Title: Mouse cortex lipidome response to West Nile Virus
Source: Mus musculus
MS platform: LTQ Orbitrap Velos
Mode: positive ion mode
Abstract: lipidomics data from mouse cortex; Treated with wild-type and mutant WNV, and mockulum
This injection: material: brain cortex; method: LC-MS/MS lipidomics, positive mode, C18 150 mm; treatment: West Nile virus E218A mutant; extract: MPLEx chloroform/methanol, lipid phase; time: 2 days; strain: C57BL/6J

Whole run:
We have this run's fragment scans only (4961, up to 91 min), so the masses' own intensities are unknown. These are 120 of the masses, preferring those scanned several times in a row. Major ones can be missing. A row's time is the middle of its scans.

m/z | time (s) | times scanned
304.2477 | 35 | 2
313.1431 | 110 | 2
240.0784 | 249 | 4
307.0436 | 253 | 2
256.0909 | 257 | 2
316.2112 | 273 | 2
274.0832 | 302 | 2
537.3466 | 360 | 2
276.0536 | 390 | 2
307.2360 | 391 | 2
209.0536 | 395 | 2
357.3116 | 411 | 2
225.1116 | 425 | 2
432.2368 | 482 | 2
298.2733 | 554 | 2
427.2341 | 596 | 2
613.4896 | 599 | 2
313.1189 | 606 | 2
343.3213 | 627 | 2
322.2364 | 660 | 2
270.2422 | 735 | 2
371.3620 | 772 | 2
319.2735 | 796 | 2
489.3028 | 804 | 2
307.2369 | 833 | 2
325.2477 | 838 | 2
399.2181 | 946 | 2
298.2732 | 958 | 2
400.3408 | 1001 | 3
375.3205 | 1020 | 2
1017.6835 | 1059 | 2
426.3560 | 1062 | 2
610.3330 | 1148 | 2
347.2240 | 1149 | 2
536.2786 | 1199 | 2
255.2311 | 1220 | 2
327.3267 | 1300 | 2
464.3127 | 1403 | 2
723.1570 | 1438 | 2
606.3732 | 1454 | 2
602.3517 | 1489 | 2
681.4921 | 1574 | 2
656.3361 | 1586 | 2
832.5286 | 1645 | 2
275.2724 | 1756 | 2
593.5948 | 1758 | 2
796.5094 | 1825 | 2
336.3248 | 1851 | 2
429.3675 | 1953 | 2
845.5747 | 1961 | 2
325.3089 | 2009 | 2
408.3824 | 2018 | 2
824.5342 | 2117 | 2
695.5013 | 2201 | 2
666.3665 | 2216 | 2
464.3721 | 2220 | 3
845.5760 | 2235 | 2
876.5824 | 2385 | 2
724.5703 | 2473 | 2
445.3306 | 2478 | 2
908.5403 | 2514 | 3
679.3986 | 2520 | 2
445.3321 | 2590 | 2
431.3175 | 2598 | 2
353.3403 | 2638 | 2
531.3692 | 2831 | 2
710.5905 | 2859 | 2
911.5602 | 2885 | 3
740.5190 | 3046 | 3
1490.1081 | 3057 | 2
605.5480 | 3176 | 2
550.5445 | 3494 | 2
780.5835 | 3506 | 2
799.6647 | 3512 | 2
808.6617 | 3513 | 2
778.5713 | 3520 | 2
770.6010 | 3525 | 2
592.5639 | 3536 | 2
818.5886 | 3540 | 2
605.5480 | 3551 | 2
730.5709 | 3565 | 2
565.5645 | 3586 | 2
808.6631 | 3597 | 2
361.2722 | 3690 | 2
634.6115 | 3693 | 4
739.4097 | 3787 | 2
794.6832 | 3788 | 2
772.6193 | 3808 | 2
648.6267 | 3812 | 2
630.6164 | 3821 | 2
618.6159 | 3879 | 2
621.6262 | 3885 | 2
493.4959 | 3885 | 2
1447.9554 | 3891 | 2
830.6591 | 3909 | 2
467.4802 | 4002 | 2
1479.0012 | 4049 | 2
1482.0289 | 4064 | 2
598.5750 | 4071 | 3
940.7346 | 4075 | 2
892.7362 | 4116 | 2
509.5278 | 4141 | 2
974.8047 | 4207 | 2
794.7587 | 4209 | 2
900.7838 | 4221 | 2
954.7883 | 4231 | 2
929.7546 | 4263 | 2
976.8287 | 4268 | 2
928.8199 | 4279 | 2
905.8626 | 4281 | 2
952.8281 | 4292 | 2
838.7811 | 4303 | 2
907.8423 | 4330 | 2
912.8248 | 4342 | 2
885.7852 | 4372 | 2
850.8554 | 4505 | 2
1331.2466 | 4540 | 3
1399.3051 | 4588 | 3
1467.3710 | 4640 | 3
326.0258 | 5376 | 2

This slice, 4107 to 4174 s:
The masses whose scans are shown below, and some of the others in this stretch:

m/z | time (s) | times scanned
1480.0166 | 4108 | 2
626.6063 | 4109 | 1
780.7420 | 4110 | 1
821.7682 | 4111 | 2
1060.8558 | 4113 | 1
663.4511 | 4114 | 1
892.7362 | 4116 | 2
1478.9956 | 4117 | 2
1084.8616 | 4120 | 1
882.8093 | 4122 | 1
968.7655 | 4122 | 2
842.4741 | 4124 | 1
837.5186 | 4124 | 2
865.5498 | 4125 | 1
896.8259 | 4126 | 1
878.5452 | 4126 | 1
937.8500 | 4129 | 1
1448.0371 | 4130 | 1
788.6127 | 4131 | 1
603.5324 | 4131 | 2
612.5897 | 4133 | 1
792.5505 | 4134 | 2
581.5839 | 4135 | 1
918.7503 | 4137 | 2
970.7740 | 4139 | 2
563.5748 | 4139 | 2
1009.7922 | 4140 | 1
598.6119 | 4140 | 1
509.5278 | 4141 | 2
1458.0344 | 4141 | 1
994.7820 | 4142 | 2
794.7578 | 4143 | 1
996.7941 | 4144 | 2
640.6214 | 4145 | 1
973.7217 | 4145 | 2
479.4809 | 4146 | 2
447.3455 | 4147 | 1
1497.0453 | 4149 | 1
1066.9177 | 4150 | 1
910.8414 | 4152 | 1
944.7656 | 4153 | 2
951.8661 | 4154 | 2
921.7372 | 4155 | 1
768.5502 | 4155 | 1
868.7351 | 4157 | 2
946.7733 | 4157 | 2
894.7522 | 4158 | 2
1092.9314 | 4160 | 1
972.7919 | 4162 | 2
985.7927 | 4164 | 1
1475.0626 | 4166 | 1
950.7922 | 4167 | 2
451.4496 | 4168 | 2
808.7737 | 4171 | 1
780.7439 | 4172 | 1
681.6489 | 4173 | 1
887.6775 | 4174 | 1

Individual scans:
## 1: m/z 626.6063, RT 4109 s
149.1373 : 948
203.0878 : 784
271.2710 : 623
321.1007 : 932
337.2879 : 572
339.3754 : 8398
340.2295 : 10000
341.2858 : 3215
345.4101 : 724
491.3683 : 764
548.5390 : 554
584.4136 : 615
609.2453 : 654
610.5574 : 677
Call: Best ion formula, uncertain: C39H80NO4+.

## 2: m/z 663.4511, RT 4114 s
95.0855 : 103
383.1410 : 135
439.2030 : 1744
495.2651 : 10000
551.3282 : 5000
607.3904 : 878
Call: [M+H]+, C42H63O4P, P(=O)(Oc1ccc(C(C)(C)C)cc1C(C)(C)C)(Oc1ccc(C(C)(C)C)cc1C(C)(C)C)Oc1ccc(C(C)(C)C)cc1C(C)(C)C, Tris(2,4-di-tert-butylphenyl)phosphate [level 2]. Class: Organic phosphoric acids and derivatives.
Annotated peaks: 607.3904 C38H56O4P+ (loss of C4H8) | 551.3282 C34H48O4P+ (loss of C8H16) | 495.2651 C30H40O4P+ (loss of C12H24) | 439.2030 C26H32O4P+ | 383.1410 C22H24O4P+

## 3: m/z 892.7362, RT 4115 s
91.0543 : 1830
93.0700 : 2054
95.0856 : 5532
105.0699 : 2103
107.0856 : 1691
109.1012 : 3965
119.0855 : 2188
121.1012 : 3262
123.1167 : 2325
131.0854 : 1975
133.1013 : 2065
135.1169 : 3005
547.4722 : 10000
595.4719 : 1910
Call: [M+NH4]+ of TG 54:8, C57H94O6 (rule-based lipid annotation). Only the total of carbons and double bonds is known.
Annotated peaks: 595.4719 C39H63O4+ | 547.4722 C35H63O4+ | 135.1169 C10H15+ | 133.1013 C10H13+ | 131.0854 C10H11+ | 123.1167 C9H15+ | 121.1012 C9H13+ | 119.0855 C9H11+ | 109.1012 C8H13+ | 107.0856 C8H11+ | 105.0699 C8H9+ | 95.0856 C7H11+ | 93.0700 C7H9+ | 91.0543 C7H7+

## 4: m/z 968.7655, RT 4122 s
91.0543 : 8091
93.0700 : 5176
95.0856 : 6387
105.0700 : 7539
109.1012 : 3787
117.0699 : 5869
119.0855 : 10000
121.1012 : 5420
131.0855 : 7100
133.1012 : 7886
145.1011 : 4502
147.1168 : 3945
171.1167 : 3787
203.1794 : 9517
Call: triacylglycerol; TG 60:12; C63H98O6; [M+NH4]+.
Annotated peaks: 203.1794 C15H23+ | 171.1167 C13H15+ | 147.1168 C11H15+ | 145.1011 C11H13+ | 133.1012 C10H13+ | 131.0855 C10H11+ | 121.1012 C9H13+ | 119.0855 C9H11+ | 117.0699 C9H9+ | 109.1012 C8H13+ | 105.0700 C8H9+ | 95.0856 C7H11+ | 93.0700 C7H9+ | 91.0543 C7H7+

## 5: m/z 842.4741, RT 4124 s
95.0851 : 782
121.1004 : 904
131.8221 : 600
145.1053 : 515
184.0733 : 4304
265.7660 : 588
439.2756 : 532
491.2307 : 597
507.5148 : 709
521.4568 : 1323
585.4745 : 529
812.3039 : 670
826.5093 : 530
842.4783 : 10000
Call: Fragments with one fitting formula: 121.1004 C9H13+, 95.0851 C7H11+.

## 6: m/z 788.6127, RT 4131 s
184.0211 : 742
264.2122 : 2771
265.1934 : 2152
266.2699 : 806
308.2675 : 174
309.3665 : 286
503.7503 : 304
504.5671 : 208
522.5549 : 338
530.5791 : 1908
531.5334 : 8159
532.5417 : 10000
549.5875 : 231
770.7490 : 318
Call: Best ion formula, uncertain: C44H87NO8P+. A better scan would help confirm this.

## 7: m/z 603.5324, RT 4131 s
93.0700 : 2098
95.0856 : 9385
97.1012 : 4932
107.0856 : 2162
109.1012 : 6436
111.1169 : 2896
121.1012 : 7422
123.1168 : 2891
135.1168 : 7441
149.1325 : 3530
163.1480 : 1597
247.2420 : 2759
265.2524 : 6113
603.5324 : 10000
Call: C39H71O4+; most likely C39H72O5 as [M+H-H2O]+. No structure assigned. Estimated probability 0.96. Likely class: Glycerolipids.
Annotated peaks: 603.5324 precursor | 265.2524 C18H33O+ | 247.2420 C18H31+ | 163.1480 C12H19+ | 149.1325 C11H17+ | 135.1168 C10H15+ | 123.1168 C9H15+ | 121.1012 C9H13+ | 111.1169 C8H15+ | 109.1012 C8H13+ | 107.0856 C8H11+ | 97.1012 C7H13+ | 95.0856 C7H11+ | 93.0700 C7H9+

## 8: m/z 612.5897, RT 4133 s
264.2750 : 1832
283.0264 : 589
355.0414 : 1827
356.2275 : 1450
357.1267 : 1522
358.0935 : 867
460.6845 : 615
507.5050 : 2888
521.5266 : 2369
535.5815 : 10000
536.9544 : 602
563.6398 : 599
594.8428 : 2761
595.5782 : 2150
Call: Best ion formula, uncertain: C38H78NO4+.

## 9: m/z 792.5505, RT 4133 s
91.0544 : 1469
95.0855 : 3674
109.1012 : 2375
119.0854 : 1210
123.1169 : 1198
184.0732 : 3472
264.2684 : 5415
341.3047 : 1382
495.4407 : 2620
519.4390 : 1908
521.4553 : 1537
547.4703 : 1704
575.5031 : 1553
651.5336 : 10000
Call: The ion is C45H79NO8P+. Estimated probability 1.00. Likely class: Glycerophospholipids.
Annotated peaks: 651.5336 C43H71O4+ (loss of C2H8NO4P) | 575.5031 C37H67O4+ | 547.4703 C35H63O4+ | 521.4553 C33H61O4+ | 519.4390 C33H59O4+ | 495.4407 C31H59O4+ | 341.3047 C21H41O3+ | 264.2684 C18H34N+ | 184.0732 C5H15NO4P+ | 123.1169 C9H15+ | 119.0854 C9H11+ | 109.1012 C8H13+ | 95.0855 C7H11+ | 91.0544 C7H7+

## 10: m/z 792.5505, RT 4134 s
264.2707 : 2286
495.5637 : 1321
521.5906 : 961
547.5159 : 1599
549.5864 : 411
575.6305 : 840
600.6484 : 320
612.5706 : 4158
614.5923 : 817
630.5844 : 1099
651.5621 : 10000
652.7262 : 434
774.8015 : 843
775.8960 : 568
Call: Best ion formula, uncertain: C45H79NO8P+. Estimated probability 0.56.
Annotated peaks: 630.5844 C41H76NO3+ (loss of C4H3O5P) | 612.5706 C41H74NO2+ (loss of C4H5O6P)

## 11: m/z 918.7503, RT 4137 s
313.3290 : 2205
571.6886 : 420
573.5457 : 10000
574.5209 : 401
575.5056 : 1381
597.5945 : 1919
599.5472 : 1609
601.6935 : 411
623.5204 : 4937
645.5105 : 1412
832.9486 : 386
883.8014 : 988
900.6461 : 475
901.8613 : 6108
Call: Best ion formula, uncertain: C59H100NO6+. Estimated probability 0.80.
Annotated peaks: 645.5105 C40H69O6+ | 597.5945 C42H77O+ | 574.5209 C37H68NO3+ | 573.5457 C35H73O5+

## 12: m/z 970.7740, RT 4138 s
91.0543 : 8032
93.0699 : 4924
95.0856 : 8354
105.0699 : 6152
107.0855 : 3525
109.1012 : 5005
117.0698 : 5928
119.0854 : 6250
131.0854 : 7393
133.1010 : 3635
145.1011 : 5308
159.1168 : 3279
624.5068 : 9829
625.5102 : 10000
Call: Best ion formula, uncertain: C63H102NO6+. What was isolated is the M+2 isotope of that ion. Estimated probability 0.64.

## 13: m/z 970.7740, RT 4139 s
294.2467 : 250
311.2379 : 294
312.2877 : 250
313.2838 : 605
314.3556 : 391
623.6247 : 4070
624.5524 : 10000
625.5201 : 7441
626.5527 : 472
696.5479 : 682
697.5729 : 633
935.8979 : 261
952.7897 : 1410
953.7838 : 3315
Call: Best ion formula, uncertain: C63H102NO6+. What was isolated is the M+2 isotope of that ion. Estimated probability 0.66.

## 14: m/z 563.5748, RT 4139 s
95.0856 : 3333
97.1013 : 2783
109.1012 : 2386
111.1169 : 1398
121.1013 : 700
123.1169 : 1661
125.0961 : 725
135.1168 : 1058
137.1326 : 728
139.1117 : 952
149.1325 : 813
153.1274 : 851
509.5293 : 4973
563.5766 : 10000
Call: Best ion formula, uncertain: C38H75O2+. Another ion of the same compound would help confirm this. Estimated probability 0.65.
Annotated peaks: 563.5766 precursor | 509.5293 C34H69O2+ (loss of C4H6) | 153.1274 C10H17O+ | 149.1325 C11H17+ | 139.1117 C9H15O+ | 137.1326 C10H17+ | 135.1168 C10H15+ | 125.0961 C8H13O+ | 123.1169 C9H15+ | 121.1013 C9H13+ | 111.1169 C8H15+ | 109.1012 C8H13+ | 97.1013 C7H13+ | 95.0856 C7H11+

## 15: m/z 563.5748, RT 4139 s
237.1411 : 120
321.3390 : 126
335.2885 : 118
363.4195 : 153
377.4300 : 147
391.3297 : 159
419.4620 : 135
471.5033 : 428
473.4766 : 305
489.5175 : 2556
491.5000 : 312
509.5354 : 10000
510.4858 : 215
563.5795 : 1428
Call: Best ion formula, uncertain: C38H75O2+. Another ion of the same compound would help confirm this.

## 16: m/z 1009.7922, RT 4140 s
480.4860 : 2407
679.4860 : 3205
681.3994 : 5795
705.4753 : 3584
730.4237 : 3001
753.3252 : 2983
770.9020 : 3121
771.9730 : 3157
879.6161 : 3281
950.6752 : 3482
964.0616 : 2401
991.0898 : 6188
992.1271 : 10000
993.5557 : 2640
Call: Best ion formula, uncertain: C65H105N2O6+. Another ion of the same compound would help confirm this.

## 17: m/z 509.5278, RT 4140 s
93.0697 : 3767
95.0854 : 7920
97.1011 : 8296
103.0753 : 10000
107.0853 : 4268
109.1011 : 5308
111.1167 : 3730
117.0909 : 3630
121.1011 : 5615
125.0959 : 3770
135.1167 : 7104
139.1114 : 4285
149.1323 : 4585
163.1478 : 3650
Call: Best ion formula, uncertain: C34H69O2+. Estimated probability 0.80. Likely class: Fatty Acyls.
Annotated peaks: 163.1478 C12H19+ | 149.1323 C11H17+ | 139.1114 C9H15O+ | 135.1167 C10H15+ | 125.0959 C8H13O+ | 121.1011 C9H13+ | 117.0909 C6H13O2+ | 111.1167 C8H15+ | 109.1011 C8H13+ | 107.0853 C8H11+ | 103.0753 C5H11O2+ | 97.1011 C7H13+ | 95.0854 C7H11+ | 93.0697 C7H9+

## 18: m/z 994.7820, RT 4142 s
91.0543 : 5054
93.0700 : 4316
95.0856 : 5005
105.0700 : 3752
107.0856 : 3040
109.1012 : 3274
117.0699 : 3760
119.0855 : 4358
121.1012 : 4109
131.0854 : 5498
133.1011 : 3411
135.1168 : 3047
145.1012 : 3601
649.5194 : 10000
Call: Level 3: TG 62:13 | C65H100O6 | [M+NH4]+. Sum composition; the individual chains are not resolved.
Annotated peaks: 649.5194 C43H69O4+ | 145.1012 C11H13+ | 135.1168 C10H15+ | 133.1011 C10H13+ | 131.0854 C10H11+ | 121.1012 C9H13+ | 119.0855 C9H11+ | 117.0699 C9H9+ | 109.1012 C8H13+ | 107.0856 C8H11+ | 105.0700 C8H9+ | 95.0856 C7H11+ | 93.0700 C7H9+ | 91.0543 C7H7+

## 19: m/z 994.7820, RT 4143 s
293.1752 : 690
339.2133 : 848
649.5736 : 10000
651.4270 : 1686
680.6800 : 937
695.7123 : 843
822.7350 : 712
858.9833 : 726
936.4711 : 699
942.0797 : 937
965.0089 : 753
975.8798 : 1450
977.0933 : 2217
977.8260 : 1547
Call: Best ion formula, uncertain: C65H104NO6+.
Annotated peaks: 822.7350 C54H96NO4+ (loss of C11H8O2) | 651.4270 C43H57NO4+• | 293.1752 C17H25O4+

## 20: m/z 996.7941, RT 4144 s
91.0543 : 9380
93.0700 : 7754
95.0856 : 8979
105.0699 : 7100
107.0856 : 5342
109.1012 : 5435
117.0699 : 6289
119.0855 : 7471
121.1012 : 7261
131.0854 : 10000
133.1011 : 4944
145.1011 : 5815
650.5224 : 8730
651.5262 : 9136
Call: Best ion formula, uncertain: C65H104NO6+.

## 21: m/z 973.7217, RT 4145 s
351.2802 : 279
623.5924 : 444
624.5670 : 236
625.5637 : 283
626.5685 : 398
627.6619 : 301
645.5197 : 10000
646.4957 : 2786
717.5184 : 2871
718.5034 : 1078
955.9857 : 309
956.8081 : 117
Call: Best ion formula, uncertain: C63H98NaO6+.
Annotated peaks: 717.5184 C48H70NaO3+ | 645.5197 C42H70NaO3+

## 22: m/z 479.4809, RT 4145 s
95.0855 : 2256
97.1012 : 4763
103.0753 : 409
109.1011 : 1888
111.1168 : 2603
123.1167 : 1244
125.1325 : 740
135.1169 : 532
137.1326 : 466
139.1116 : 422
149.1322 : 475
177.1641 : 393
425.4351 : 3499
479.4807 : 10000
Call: Best ion formula, uncertain: C32H63O2+. Estimated probability 0.58.
Annotated peaks: 479.4807 precursor | 425.4351 C28H57O2+ (loss of C4H6) | 177.1641 C13H21+ | 149.1322 C11H17+ | 139.1116 C9H15O+ | 137.1326 C10H17+ | 135.1169 C10H15+ | 125.1325 C9H17+ | 123.1167 C9H15+ | 111.1168 C8H15+ | 109.1011 C8H13+ | 103.0753 C5H11O2+ | 97.1012 C7H13+ | 95.0855 C7H11+

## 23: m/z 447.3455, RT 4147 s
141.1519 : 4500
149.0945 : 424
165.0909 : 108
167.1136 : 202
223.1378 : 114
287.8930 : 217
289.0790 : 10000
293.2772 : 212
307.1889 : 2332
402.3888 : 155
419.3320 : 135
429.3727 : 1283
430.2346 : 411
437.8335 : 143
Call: Best ion formula, uncertain: C28H47O4+. A better scan would help confirm this. Some main peaks are unassigned, so the spectrum may be mixed.

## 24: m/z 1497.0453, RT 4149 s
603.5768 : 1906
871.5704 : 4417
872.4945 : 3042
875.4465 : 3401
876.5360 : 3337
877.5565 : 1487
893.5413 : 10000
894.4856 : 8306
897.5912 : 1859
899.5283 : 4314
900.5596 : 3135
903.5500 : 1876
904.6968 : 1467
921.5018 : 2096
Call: Best ion formula, uncertain: C81H153NNaO17P2+. Another ion of the same compound would help confirm this. Some main peaks are unassigned, so the spectrum may be mixed.

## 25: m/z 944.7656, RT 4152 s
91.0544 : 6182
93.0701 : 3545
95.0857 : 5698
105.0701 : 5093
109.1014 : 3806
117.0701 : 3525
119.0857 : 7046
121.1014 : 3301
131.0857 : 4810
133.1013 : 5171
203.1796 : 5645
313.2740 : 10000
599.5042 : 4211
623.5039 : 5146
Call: C61H102NO6+; most likely C61H98O6 as [M+NH4]+. No structure assigned. Estimated probability 1.00. Likely class: Glycerolipids.
Annotated peaks: 623.5039 C41H67O4+ | 599.5042 C39H67O4+ | 313.2740 C19H37O3+ | 203.1796 C15H23+ | 133.1013 C10H13+ | 131.0857 C10H11+ | 121.1014 C9H13+ | 119.0857 C9H11+ | 117.0701 C9H9+ | 109.1014 C8H13+ | 105.0701 C8H9+ | 95.0857 C7H11+ | 93.0701 C7H9+ | 91.0544 C7H7+

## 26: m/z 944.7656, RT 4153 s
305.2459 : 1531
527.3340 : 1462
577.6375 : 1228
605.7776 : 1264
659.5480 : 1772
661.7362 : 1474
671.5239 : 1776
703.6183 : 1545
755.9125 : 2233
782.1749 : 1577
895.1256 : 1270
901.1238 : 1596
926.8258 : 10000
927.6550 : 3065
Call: Best ion formula, uncertain: C61H102NO6+.

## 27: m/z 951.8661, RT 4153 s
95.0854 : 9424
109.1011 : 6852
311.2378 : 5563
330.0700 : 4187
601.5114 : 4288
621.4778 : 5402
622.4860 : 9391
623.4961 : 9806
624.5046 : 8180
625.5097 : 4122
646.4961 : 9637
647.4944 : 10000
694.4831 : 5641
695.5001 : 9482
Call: Fragments with one fitting formula: 109.1011 C8H13+, 95.0854 C7H11+.

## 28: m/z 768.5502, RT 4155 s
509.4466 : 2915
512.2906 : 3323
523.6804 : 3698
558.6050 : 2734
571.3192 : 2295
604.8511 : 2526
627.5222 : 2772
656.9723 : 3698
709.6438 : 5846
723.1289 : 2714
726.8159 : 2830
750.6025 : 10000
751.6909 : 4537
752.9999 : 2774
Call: Best ion formula, uncertain: C43H79NO8P+. A better scan would help confirm this.

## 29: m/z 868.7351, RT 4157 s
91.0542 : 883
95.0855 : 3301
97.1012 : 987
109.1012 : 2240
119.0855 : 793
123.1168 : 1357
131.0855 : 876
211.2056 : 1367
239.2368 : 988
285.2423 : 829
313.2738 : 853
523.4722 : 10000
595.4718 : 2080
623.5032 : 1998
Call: Level 3: TG 52:6 | C55H94O6 | [M+NH4]+.
Annotated peaks: 623.5032 C41H67O4+ | 595.4718 C39H63O4+ | 523.4722 C33H63O4+ | 313.2738 C19H37O3+ | 285.2423 C17H33O3+ | 239.2368 C16H31O+ | 211.2056 C14H27O+ | 131.0855 C10H11+ | 123.1168 C9H15+ | 119.0855 C9H11+ | 109.1012 C8H13+ | 97.1012 C7H13+ | 95.0855 C7H11+ | 91.0542 C7H7+

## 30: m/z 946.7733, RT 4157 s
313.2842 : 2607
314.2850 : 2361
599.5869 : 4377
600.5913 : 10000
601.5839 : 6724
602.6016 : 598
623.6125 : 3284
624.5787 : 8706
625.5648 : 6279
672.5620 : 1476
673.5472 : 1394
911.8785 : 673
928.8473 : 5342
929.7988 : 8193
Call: Best ion formula, uncertain: C61H102NO6+. What was isolated is the M+2 isotope of that ion.

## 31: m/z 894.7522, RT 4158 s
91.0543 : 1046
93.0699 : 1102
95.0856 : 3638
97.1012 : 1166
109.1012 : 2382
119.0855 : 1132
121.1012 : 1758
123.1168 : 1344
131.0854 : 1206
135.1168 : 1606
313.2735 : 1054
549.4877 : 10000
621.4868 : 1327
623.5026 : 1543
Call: triacylglycerol; TG 54:7; C57H96O6; [M+NH4]+. Sum composition; the individual chains are not resolved.
Annotated peaks: 623.5026 C41H67O4+ | 621.4868 C41H65O4+ | 549.4877 C35H65O4+ | 313.2735 C19H37O3+ | 135.1168 C10H15+ | 131.0854 C10H11+ | 123.1168 C9H15+ | 121.1012 C9H13+ | 119.0855 C9H11+ | 109.1012 C8H13+ | 97.1012 C7H13+ | 95.0856 C7H11+ | 93.0699 C7H9+ | 91.0543 C7H7+

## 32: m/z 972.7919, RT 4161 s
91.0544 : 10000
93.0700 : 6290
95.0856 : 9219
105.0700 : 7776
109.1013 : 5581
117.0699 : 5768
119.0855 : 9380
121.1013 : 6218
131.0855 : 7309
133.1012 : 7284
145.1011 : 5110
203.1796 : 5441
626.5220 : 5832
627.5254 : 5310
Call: Fragments with one fitting formula: 145.1011 C11H13+, 133.1012 C10H13+, 131.0855 C10H11+, 121.1013 C9H13+, 119.0855 C9H11+, 117.0699 C9H9+, 109.1013 C8H13+, 105.0700 C8H9+, 95.0856 C7H11+, 93.0700 C7H9+, 91.0544 C7H7+. Commonly read as 91.0544 (benzyl or tropylium), though other structures fit.

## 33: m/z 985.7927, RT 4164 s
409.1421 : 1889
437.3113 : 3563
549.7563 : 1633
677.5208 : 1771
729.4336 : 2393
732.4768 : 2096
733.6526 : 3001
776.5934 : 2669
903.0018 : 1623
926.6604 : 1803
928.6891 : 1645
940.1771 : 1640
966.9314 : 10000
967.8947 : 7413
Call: Best ion formula, uncertain: C63H105N2O6+. Another ion of the same compound would help confirm this.

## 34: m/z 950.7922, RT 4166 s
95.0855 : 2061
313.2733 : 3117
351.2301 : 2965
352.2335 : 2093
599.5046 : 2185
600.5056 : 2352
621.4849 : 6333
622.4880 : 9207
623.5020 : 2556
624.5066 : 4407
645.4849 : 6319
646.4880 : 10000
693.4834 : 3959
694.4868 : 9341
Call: Fragments with one fitting formula: 95.0855 C7H11+.

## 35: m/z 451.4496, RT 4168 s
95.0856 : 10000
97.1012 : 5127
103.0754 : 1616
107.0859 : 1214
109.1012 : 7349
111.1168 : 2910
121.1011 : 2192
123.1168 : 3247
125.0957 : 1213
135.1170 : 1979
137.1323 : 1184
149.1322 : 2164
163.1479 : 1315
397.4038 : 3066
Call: Formula only (level 4): ion C30H59O2+; adduct uncertain.
Annotated peaks: 397.4038 C26H53O2+ (loss of C4H6) | 163.1479 C12H19+ | 149.1322 C11H17+ | 137.1323 C10H17+ | 135.1170 C10H15+ | 125.0957 C8H13O+ | 123.1168 C9H15+ | 121.1011 C9H13+ | 111.1168 C8H15+ | 109.1012 C8H13+ | 107.0859 C8H11+ | 103.0754 C5H11O2+ | 97.1012 C7H13+ | 95.0856 C7H11+

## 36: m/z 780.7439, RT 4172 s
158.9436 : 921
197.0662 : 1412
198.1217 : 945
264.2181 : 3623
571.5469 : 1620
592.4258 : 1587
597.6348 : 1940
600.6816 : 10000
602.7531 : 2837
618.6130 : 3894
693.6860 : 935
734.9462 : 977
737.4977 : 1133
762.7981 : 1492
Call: Best ion formula, uncertain: C49H98NO5+. A better scan would help confirm this.

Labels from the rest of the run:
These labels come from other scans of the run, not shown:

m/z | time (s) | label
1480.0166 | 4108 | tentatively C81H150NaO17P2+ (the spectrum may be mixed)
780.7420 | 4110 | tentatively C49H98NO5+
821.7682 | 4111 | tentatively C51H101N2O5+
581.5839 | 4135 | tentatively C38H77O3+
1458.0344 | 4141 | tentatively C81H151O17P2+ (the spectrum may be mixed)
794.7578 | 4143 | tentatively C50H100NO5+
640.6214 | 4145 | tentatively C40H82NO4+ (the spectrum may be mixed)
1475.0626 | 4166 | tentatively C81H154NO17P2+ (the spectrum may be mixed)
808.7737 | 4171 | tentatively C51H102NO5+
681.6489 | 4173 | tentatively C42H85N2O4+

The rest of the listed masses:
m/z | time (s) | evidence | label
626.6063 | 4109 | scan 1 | tentatively C39H80NO4+
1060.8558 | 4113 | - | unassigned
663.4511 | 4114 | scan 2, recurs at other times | putatively Tris(2,4-di-tert-butylphenyl)phosphate, C42H63O4P [M+H]+, usually a lab contaminant (perhaps background, or a peak's tail)
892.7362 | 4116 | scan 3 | TG 54:8, C57H94O6 [M+NH4]+
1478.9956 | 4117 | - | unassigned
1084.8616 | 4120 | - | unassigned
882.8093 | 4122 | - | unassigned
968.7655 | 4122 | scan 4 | TG 60:12, C63H98O6 [M+NH4]+
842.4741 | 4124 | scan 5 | unassigned
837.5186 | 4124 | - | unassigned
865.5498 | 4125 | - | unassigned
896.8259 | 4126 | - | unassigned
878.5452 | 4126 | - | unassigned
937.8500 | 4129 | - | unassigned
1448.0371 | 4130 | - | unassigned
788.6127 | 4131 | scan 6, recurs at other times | tentatively C44H87NO8P+ (perhaps background, or a peak's tail)
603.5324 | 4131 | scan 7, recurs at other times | probably C39H72O5 [M+H-H2O]+ (perhaps background, or a peak's tail)
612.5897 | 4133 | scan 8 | tentatively C38H78NO4+
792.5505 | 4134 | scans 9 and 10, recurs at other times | C45H79NO8P+ (perhaps background, or a peak's tail)
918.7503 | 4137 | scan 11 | tentatively C59H100NO6+
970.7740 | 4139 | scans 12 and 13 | perhaps an isotope peak of C63H102NO6+
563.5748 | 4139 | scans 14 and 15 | tentatively C38H75O2+
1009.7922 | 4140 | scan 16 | tentatively C65H105N2O6+
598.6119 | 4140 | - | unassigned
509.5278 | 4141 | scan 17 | tentatively C34H69O2+
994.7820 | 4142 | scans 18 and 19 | TG 62:13, C65H100O6 [M+NH4]+
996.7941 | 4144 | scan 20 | perhaps an isotope peak of C65H104NO6+
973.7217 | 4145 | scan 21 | tentatively C63H98NaO6+
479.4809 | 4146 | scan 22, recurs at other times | tentatively C32H63O2+ (perhaps background, or a peak's tail)
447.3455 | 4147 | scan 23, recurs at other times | tentatively C28H47O4+ (the spectrum may be mixed) (perhaps background, or a peak's tail)
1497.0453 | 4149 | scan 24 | tentatively C81H153NNaO17P2+ (the spectrum may be mixed)
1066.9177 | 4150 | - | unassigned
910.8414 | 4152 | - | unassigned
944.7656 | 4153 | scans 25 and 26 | probably C61H98O6 [M+NH4]+
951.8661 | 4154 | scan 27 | unassigned
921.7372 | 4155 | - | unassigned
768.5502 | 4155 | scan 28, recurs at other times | tentatively C43H79NO8P+ (perhaps background, or a peak's tail)
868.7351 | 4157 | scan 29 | TG 52:6, C55H94O6 [M+NH4]+
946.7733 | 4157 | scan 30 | perhaps an isotope peak of C61H102NO6+
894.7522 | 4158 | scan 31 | TG 54:7, C57H96O6 [M+NH4]+
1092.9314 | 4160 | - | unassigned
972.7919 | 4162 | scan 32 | unassigned
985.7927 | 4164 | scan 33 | tentatively C63H105N2O6+
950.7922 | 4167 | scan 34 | unassigned
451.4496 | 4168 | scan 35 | C30H59O2+
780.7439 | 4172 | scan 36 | tentatively C49H98NO5+
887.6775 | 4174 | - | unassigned